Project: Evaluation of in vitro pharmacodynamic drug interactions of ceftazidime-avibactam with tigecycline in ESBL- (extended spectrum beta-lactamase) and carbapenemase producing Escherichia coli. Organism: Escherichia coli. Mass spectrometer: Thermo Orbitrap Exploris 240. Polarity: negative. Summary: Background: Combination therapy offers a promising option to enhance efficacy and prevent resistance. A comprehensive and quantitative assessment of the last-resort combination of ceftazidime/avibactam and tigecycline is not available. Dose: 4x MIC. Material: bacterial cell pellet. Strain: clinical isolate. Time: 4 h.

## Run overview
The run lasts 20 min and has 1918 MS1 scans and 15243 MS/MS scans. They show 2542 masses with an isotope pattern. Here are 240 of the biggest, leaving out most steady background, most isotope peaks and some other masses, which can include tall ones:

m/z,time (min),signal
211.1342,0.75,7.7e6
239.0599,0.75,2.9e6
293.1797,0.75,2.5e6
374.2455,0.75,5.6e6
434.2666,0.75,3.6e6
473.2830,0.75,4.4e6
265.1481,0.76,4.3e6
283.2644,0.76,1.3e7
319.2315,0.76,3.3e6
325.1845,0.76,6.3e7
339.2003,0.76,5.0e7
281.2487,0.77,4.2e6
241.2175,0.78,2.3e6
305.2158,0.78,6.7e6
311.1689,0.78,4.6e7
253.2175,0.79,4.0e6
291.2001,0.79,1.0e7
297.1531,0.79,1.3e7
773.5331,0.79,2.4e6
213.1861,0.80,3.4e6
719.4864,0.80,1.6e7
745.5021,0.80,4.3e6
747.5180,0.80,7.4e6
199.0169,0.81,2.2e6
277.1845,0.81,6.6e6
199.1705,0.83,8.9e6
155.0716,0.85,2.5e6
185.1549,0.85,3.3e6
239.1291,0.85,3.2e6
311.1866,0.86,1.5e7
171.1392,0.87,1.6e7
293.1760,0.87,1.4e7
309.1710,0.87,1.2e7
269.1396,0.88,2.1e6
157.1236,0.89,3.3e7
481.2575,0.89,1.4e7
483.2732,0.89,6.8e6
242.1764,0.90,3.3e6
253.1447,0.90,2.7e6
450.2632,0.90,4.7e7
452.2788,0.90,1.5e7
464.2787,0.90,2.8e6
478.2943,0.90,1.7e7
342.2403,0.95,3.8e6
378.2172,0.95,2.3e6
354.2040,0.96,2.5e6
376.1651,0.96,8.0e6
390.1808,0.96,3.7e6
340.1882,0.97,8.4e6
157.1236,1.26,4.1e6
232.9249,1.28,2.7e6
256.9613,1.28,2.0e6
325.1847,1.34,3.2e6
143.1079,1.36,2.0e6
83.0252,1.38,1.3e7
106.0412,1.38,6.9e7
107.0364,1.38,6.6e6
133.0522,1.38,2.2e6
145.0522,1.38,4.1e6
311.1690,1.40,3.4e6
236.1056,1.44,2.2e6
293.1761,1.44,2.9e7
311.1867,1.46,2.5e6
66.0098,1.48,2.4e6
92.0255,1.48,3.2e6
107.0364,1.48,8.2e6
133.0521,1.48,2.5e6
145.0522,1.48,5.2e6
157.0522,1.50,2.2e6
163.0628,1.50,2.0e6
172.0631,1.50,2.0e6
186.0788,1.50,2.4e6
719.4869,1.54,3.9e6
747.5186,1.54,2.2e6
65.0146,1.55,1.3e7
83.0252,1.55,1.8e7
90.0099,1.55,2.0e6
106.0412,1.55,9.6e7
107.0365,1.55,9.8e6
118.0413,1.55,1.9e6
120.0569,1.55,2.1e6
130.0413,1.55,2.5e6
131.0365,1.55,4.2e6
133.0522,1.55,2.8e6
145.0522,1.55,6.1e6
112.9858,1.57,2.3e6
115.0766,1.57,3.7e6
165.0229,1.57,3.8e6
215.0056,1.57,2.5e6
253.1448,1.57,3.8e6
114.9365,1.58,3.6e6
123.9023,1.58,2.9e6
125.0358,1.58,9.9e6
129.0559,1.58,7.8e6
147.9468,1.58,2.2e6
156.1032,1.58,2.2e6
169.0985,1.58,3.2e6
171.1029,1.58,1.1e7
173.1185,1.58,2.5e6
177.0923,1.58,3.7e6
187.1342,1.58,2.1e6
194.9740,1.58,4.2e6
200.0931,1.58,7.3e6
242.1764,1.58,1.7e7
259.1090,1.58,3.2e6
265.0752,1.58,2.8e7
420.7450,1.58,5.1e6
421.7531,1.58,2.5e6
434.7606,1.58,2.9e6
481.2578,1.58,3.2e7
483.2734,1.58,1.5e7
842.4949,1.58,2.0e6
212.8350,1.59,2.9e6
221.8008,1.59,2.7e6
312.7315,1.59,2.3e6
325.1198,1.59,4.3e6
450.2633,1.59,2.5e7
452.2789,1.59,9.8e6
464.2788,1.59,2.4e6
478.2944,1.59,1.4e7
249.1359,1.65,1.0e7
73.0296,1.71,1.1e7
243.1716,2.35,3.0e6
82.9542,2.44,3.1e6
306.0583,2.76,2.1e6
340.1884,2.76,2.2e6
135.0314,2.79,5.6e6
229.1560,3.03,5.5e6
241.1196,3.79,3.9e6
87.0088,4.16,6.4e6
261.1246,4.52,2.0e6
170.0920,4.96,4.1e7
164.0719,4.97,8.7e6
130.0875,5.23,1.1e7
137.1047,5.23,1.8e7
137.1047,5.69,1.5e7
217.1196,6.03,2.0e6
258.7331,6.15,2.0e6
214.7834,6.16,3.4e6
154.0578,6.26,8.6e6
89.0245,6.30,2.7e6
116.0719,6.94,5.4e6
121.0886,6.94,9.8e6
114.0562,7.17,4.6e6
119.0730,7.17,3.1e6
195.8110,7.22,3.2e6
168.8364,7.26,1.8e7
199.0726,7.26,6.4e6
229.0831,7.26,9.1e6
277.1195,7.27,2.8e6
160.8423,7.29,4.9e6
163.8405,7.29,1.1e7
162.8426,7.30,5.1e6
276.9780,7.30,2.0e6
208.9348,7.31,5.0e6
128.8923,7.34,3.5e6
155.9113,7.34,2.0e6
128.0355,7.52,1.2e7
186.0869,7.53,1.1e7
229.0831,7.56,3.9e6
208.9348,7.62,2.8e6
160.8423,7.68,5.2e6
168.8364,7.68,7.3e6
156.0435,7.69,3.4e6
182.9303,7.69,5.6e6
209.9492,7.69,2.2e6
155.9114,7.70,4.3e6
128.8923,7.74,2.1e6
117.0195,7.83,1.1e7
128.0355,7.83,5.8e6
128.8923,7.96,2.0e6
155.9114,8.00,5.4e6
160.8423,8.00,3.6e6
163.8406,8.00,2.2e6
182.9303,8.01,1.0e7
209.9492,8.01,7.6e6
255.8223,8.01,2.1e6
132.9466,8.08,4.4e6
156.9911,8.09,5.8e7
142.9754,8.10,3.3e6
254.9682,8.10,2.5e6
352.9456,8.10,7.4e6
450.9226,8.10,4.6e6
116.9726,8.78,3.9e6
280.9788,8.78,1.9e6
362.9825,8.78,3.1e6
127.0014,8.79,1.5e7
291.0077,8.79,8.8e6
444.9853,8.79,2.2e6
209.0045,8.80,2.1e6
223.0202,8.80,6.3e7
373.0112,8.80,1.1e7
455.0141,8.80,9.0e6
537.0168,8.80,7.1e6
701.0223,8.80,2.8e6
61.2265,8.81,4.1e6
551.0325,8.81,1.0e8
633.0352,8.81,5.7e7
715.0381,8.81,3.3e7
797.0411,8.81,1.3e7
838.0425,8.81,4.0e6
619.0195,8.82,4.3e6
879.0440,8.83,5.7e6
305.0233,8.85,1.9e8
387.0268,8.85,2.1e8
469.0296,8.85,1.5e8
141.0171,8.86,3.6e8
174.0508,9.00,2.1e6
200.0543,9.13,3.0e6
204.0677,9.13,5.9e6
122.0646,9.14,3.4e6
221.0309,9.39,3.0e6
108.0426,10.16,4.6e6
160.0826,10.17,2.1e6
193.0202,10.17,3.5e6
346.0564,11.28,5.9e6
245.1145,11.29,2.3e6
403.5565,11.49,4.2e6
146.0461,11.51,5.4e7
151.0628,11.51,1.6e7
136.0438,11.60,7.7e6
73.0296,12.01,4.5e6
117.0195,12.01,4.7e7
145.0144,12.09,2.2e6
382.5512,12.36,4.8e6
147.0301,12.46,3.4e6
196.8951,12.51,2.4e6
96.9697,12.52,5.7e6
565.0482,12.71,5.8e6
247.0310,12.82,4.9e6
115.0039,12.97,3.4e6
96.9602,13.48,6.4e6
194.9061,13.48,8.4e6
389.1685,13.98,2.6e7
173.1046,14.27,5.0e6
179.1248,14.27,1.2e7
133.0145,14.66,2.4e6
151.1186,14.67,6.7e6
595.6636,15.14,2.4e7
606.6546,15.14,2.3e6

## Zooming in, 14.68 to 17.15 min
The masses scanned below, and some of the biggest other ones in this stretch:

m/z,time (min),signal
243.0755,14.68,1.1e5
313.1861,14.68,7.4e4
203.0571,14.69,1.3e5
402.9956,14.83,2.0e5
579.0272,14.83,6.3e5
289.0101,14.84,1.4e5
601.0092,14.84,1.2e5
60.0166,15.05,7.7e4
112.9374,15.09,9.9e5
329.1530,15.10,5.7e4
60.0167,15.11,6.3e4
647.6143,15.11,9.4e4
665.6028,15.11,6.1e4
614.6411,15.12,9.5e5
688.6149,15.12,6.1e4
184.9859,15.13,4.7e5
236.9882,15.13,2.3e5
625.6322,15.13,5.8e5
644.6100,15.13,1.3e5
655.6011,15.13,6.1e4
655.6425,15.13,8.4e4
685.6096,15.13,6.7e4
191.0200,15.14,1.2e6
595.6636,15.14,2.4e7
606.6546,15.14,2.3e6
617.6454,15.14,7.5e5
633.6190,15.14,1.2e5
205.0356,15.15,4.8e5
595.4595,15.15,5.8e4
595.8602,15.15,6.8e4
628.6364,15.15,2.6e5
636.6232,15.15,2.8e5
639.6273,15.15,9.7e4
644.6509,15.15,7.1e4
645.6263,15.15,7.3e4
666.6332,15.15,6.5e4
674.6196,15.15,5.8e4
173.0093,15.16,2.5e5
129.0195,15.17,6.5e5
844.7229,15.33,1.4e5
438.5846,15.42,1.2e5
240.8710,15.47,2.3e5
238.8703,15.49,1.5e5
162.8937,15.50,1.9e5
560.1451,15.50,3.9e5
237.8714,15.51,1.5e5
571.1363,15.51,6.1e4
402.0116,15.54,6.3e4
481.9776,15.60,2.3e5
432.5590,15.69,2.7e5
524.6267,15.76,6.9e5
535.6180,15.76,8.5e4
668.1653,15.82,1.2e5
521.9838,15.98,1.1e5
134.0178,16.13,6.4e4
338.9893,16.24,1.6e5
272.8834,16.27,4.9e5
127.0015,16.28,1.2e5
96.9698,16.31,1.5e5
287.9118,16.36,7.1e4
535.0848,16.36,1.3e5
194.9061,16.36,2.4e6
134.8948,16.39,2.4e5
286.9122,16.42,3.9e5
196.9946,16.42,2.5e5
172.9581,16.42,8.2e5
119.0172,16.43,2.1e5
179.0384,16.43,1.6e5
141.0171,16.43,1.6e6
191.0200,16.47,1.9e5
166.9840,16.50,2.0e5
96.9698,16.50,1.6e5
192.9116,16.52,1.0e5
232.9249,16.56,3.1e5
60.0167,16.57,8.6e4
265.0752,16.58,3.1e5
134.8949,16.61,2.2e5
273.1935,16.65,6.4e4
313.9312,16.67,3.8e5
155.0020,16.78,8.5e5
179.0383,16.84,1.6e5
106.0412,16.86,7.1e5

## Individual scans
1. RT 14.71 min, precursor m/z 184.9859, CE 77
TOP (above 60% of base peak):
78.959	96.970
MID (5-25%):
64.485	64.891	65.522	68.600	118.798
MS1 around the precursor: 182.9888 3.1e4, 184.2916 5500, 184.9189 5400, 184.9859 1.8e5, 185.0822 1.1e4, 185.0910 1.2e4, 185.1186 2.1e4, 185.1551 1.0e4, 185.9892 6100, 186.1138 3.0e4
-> [M-H]- of C3H7O7P; a weak lead is 3-phosphoglyceric acid, O=C(O)C(O)COP(=O)(O)O or something close to it. Confidence 0.52.
Possible structures for C3H7O7P [M-H]- (probability): 3-phosphoglyceric acid, O=C(O)C(O)COP(=O)(O)O (41%); 2-phosphoglyceric acid, O=C(O)C(CO)OP(=O)(O)O (26%); (3-hydroperoxy-2-oxopropyl) dihydrogen phosphate, O=C(COO)COP(=O)(O)O (7%); something else (26%)

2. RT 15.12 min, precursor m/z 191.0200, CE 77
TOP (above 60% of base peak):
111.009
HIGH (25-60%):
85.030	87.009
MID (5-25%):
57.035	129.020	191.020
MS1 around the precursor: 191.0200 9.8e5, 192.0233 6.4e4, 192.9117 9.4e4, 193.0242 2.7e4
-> Citric acid, C6H8O7, [M-H]-, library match (level 2). SMILES O=C(O)CC(O)(CC(=O)O)C(=O)O. (Organic acids and derivatives / Carboxylic acids and derivatives)

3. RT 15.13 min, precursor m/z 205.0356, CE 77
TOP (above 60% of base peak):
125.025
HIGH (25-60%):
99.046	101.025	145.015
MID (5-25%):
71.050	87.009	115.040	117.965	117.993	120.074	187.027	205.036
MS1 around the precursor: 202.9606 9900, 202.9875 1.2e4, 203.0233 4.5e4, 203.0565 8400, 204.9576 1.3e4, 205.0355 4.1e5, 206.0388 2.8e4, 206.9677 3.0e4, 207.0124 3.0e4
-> The ion is C7H9O7-. Confidence 1.00. Likely class: Carboxylic acids and derivatives.

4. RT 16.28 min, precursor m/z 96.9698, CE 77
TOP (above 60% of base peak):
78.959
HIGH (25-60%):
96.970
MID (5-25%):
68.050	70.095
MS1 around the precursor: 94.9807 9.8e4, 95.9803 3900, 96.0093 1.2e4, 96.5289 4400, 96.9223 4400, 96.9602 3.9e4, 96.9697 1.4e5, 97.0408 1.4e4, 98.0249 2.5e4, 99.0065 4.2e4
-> The ion is H2O4P-. Possibly formed in the source. Confidence 0.98.

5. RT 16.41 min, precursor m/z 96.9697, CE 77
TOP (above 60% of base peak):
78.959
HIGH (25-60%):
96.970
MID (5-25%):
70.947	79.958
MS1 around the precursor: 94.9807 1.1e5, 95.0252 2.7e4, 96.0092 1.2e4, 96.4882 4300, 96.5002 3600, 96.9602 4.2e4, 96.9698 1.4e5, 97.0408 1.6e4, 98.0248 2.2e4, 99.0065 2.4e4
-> Mass differences fit H2O to 78.959. Ion formula probably CH2ClO3-. A better scan would help confirm this. Confidence 0.88.
Possible structures for CH3ClO3 [M-H]- (probability): chloromethanetriol, OC(O)(O)Cl (21%); something else (79%)

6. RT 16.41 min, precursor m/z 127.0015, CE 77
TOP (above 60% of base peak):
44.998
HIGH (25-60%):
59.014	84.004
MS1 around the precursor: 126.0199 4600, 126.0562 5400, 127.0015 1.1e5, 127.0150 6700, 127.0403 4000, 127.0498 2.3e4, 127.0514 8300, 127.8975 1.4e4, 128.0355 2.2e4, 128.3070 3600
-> Likely salt cluster ion: C3H4O4Na-. A better scan would help confirm this. Confidence 0.94.

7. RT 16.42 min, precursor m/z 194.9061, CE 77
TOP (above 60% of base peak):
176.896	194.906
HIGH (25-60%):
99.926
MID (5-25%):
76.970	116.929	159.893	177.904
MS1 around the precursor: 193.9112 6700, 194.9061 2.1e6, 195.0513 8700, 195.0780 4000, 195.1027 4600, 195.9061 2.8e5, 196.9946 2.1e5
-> Reads as inorganic or metal-containing ion. Confidence 0.80.

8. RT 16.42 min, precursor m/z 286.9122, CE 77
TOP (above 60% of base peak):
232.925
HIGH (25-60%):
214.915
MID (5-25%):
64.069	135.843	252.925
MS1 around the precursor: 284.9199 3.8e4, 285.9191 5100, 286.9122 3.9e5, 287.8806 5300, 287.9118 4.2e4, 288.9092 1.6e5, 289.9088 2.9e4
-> Reads as inorganic or metal-containing ion. Confidence 0.65.

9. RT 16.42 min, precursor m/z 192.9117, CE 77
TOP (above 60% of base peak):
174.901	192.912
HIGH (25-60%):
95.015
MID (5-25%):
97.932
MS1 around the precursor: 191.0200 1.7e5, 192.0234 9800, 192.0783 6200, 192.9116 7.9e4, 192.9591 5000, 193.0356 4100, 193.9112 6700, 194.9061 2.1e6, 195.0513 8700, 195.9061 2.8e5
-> Reads as inorganic or metal-containing ion. A better scan would help confirm this. Confidence 0.78.

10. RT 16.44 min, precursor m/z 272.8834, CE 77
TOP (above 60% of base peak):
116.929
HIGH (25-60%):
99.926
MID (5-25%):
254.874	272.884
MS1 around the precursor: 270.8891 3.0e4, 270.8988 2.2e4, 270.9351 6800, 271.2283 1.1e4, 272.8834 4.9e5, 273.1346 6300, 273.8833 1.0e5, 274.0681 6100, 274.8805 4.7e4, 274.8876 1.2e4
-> Reads as inorganic or metal-containing ion. A better scan would help confirm this. Confidence 0.78.

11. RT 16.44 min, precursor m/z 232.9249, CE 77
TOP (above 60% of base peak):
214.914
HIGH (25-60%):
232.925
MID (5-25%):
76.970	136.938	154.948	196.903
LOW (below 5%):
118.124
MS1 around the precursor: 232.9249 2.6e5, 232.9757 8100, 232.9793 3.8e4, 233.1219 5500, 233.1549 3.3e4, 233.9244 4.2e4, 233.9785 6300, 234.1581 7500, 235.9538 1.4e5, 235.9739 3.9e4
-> Reads as inorganic or metal-containing ion. Confidence 0.80.

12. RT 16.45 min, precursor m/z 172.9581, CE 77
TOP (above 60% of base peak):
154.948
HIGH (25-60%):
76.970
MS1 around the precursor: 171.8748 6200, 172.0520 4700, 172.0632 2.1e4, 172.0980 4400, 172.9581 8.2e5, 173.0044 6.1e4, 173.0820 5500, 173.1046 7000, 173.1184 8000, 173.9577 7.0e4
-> Reads as inorganic or metal-containing ion. Confidence 0.65.

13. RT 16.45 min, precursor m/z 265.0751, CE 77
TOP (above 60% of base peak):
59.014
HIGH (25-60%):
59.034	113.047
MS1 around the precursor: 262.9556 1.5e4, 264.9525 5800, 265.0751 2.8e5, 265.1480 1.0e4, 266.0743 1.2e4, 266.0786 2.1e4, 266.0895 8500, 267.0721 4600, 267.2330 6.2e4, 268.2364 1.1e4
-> Ion formula probably C10H17O6S-. A better scan would help confirm this. Confidence 0.87.

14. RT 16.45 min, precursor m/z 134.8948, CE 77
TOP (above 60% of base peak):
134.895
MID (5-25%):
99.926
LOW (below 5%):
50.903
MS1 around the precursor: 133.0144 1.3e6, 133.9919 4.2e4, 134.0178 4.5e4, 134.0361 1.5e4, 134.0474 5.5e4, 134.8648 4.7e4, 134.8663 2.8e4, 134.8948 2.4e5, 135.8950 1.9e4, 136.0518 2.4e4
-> Reads as inorganic or metal-containing ion. A better scan would help confirm this. Confidence 0.78.

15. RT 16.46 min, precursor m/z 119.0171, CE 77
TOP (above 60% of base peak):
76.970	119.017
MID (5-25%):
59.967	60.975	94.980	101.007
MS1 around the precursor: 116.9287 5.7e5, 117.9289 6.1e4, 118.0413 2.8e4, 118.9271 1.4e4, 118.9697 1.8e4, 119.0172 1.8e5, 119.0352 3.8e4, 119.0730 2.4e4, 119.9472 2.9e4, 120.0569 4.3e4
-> Mass differences fit H2O to 101.007, C3H6 to 76.970. Ion formula probably C4H7O2S-. Confidence 0.51. Likely class: Sulfonyls.

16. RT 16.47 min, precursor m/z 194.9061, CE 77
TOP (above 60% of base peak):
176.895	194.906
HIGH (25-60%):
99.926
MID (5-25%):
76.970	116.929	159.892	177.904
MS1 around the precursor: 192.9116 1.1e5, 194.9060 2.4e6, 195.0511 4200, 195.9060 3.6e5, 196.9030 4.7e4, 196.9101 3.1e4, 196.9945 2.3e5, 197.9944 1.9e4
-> Reads as inorganic or metal-containing ion. Confidence 0.80.

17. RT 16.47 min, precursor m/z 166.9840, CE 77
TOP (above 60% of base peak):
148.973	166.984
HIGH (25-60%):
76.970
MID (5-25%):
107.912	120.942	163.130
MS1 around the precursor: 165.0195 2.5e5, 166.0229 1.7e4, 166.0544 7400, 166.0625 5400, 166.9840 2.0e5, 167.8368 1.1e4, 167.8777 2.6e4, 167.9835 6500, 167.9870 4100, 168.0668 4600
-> Reads as inorganic or metal-containing ion. Confidence 0.65.

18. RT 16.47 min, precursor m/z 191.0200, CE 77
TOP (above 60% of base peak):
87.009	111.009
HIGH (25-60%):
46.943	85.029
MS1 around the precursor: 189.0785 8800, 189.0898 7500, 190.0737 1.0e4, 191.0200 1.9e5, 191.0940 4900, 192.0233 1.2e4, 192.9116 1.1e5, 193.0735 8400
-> [M-H]- of C6H8O7; probably Citric acid, O=C(O)CC(O)(CC(=O)O)C(=O)O or a near isomer. Confidence 0.72. Likely class: Carboxylic acids and derivatives.
Possible structures for C6H8O7 [M-H]- (probability): Citric acid, O=C(O)CC(O)(CC(=O)O)C(=O)O (45%); something else (55%)

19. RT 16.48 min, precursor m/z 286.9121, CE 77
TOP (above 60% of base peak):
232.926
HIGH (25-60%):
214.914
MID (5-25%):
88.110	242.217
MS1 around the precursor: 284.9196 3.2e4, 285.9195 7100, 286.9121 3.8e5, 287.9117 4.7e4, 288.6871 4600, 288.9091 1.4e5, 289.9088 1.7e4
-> Reads as inorganic or metal-containing ion. Confidence 0.65.

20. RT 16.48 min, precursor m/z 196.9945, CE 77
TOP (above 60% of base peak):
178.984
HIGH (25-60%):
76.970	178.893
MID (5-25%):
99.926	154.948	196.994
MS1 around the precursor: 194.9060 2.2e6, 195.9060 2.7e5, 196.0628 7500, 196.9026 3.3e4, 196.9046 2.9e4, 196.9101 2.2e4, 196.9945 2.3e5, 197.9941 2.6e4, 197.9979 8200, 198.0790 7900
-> Reads as inorganic or metal-containing ion. Confidence 0.80.

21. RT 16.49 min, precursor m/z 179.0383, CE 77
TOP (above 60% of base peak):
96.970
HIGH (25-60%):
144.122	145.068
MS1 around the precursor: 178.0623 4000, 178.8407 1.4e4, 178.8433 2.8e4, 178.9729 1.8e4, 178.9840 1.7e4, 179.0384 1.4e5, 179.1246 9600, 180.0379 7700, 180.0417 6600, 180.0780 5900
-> Ion formula probably C6H11O4S-. A better scan would help confirm this. Some main peaks are unassigned, so the spectrum may be mixed.

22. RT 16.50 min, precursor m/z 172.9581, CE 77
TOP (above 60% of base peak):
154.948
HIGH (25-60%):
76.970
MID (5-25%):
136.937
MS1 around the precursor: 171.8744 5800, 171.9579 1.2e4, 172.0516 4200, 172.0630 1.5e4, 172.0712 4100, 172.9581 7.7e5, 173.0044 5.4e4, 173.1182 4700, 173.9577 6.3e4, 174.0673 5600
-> Mass differences fit H2O to 154.948. Ion formula probably C2H5O5S2-. Another ion of the same compound would help confirm this. Confidence 0.88.

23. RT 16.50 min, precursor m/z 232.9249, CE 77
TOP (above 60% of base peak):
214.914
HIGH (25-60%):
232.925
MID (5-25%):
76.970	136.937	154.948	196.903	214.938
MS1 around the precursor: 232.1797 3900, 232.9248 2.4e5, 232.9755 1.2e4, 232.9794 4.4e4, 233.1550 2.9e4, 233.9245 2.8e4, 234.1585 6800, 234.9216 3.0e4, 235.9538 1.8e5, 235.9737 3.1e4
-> Reads as inorganic or metal-containing ion. Confidence 0.80.

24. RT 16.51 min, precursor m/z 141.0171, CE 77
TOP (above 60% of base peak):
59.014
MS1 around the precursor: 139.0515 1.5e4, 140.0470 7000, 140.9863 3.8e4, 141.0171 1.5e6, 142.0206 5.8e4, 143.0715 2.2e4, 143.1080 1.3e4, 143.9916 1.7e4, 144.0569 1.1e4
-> Ion formula probably C4H6NaO4-. Another ion of the same compound would help confirm this. Confidence 0.86.

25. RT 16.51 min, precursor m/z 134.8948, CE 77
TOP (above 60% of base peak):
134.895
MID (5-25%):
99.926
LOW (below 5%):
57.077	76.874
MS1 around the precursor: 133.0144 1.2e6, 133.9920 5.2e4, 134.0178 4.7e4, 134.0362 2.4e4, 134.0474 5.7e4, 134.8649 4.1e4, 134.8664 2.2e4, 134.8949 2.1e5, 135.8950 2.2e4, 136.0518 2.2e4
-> Reads as inorganic or metal-containing ion. A better scan would help confirm this. Confidence 0.78.

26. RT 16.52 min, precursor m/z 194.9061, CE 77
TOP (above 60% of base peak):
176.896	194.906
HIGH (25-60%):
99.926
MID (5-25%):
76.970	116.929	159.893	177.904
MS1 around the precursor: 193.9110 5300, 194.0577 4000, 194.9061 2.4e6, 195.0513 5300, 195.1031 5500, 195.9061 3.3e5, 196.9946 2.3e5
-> Reads as inorganic or metal-containing ion. Confidence 0.80.

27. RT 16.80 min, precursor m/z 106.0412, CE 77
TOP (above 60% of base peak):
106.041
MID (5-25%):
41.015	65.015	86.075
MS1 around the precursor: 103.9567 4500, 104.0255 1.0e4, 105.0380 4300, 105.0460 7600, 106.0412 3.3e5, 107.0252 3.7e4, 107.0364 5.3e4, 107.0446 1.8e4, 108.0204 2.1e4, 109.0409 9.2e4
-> Ion C5H4N3-, likely [M-H]- of C5H5N3; structure open. Confidence 0.90.

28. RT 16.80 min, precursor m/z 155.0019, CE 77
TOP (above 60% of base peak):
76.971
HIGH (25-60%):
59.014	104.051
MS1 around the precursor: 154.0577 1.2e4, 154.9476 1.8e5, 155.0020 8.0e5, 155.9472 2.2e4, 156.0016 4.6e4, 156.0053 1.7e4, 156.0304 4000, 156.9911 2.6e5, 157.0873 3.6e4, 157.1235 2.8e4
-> The ion is C3H7O5S-. A better scan would help confirm this. Confidence 0.91.
Possible structures (probability): hydroxymethanesulfinic acid, O=S(O)CO as [M+CH3COO]- (16%); methyl 2,2-dihydroxyethanesulfonate, COS(=O)(=O)CC(O)O as [M-H]- (3%); hydroxy(2-hydroxyethoxy)methanesulfinic acid, O=S(O)C(O)OCCO as [M-H]- (3%); something else (78%)

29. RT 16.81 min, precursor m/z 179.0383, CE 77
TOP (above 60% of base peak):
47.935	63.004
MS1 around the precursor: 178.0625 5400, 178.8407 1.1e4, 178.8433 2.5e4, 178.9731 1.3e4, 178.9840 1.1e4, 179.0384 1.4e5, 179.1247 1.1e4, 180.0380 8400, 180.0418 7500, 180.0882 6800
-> Ion formula probably C6H11O4S-. A better scan would help confirm this.

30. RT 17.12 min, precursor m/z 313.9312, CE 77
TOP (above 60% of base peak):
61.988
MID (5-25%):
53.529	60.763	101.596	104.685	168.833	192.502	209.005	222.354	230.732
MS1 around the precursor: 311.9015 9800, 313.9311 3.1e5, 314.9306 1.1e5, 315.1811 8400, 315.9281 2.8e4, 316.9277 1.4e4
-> Reads as inorganic or metal-containing ion. A better scan would help confirm this. Confidence 0.78.

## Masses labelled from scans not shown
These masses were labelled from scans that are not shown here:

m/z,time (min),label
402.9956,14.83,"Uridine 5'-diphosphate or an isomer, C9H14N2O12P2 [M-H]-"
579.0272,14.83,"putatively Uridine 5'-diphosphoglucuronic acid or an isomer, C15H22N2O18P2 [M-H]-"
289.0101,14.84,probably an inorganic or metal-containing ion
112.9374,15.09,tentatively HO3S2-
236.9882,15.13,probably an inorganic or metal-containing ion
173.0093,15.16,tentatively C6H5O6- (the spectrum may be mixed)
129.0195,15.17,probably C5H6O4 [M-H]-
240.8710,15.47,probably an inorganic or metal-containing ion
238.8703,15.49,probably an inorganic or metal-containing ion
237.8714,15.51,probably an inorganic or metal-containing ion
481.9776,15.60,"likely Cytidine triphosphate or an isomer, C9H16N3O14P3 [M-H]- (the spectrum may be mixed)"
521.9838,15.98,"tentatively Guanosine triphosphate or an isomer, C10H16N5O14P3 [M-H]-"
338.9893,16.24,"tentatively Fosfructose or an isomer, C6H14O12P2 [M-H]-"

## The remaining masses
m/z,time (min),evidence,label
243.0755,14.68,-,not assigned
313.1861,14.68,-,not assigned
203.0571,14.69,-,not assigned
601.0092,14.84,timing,probably [M+Na-2H]- of the molecule that gives 579.0272 (putatively Uridine 5'-diphosphoglucuronic acid or an isomer)
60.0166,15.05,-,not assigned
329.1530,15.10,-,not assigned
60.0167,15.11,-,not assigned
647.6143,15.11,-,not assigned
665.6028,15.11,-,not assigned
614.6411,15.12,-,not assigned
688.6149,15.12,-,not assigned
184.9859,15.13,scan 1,"tentatively 3-phosphoglyceric acid or an isomer, C3H7O7P [M-H]-"
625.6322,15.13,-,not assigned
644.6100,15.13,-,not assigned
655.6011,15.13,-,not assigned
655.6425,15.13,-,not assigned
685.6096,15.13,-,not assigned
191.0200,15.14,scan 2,"putatively Citric acid, C6H8O7 [M-H]-"
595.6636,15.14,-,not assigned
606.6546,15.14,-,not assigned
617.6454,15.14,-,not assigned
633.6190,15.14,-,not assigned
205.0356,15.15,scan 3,C7H9O7-
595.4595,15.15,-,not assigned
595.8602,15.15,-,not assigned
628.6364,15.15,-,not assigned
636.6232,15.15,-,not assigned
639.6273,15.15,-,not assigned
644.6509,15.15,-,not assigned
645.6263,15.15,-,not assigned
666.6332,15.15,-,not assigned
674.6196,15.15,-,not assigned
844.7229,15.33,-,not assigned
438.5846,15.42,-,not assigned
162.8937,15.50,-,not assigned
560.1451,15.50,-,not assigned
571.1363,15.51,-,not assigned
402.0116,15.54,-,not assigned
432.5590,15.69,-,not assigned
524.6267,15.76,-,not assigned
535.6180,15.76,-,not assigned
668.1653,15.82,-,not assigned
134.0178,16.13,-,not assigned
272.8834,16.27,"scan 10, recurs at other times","probably an inorganic or metal-containing ion (perhaps background, or a peak's tail)"
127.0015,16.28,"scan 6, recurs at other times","probably a salt cluster ion (perhaps background, or a peak's tail)"
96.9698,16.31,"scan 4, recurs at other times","probably H2O4P- (perhaps background, or a peak's tail)"
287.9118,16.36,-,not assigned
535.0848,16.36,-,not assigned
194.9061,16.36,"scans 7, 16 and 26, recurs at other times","probably an inorganic or metal-containing ion (perhaps background, or a peak's tail)"
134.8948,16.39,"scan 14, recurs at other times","probably an inorganic or metal-containing ion (perhaps background, or a peak's tail)"
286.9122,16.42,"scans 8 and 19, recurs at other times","probably an inorganic or metal-containing ion (perhaps background, or a peak's tail)"
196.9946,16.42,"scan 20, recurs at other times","probably an inorganic or metal-containing ion (perhaps background, or a peak's tail)"
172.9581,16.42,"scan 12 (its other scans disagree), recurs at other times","probably an inorganic or metal-containing ion (perhaps background, or a peak's tail)"
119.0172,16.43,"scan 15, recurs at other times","tentatively C4H7O2S- (perhaps background, or a peak's tail)"
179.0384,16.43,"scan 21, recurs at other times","tentatively C6H11O4S- (the spectrum may be mixed) (perhaps background, or a peak's tail)"
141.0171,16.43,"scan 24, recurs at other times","tentatively C4H6NaO4- (perhaps background, or a peak's tail)"
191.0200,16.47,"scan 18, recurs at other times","likely Citric acid or an isomer, C6H8O7 [M-H]- (perhaps background, or a peak's tail)"
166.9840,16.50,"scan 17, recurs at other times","probably an inorganic or metal-containing ion (perhaps background, or a peak's tail)"
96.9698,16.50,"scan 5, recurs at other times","tentatively CH2ClO3- (perhaps background, or a peak's tail)"
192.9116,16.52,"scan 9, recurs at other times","probably an inorganic or metal-containing ion (perhaps background, or a peak's tail)"
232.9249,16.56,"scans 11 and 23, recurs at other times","probably an inorganic or metal-containing ion (perhaps background, or a peak's tail)"
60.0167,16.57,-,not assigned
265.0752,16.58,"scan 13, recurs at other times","tentatively C10H17O6S- (perhaps background, or a peak's tail)"
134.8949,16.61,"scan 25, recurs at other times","probably an inorganic or metal-containing ion (perhaps background, or a peak's tail)"
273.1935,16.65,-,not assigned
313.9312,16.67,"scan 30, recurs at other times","probably an inorganic or metal-containing ion (perhaps background, or a peak's tail)"
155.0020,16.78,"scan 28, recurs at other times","probably C3H7O5S- (perhaps background, or a peak's tail)"
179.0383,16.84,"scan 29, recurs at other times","tentatively C6H11O4S- (perhaps background, or a peak's tail)"
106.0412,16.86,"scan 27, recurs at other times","probably C5H5N3 [M-H]- (perhaps background, or a peak's tail)"

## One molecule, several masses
- At 14.83 min, 2 masses probably come from one molecule, putatively Uridine 5'-diphosphoglucuronic acid or an isomer (C15H22N2O18P2): 579.0272 [M-H]- and 601.0092 [M+Na-2H]-.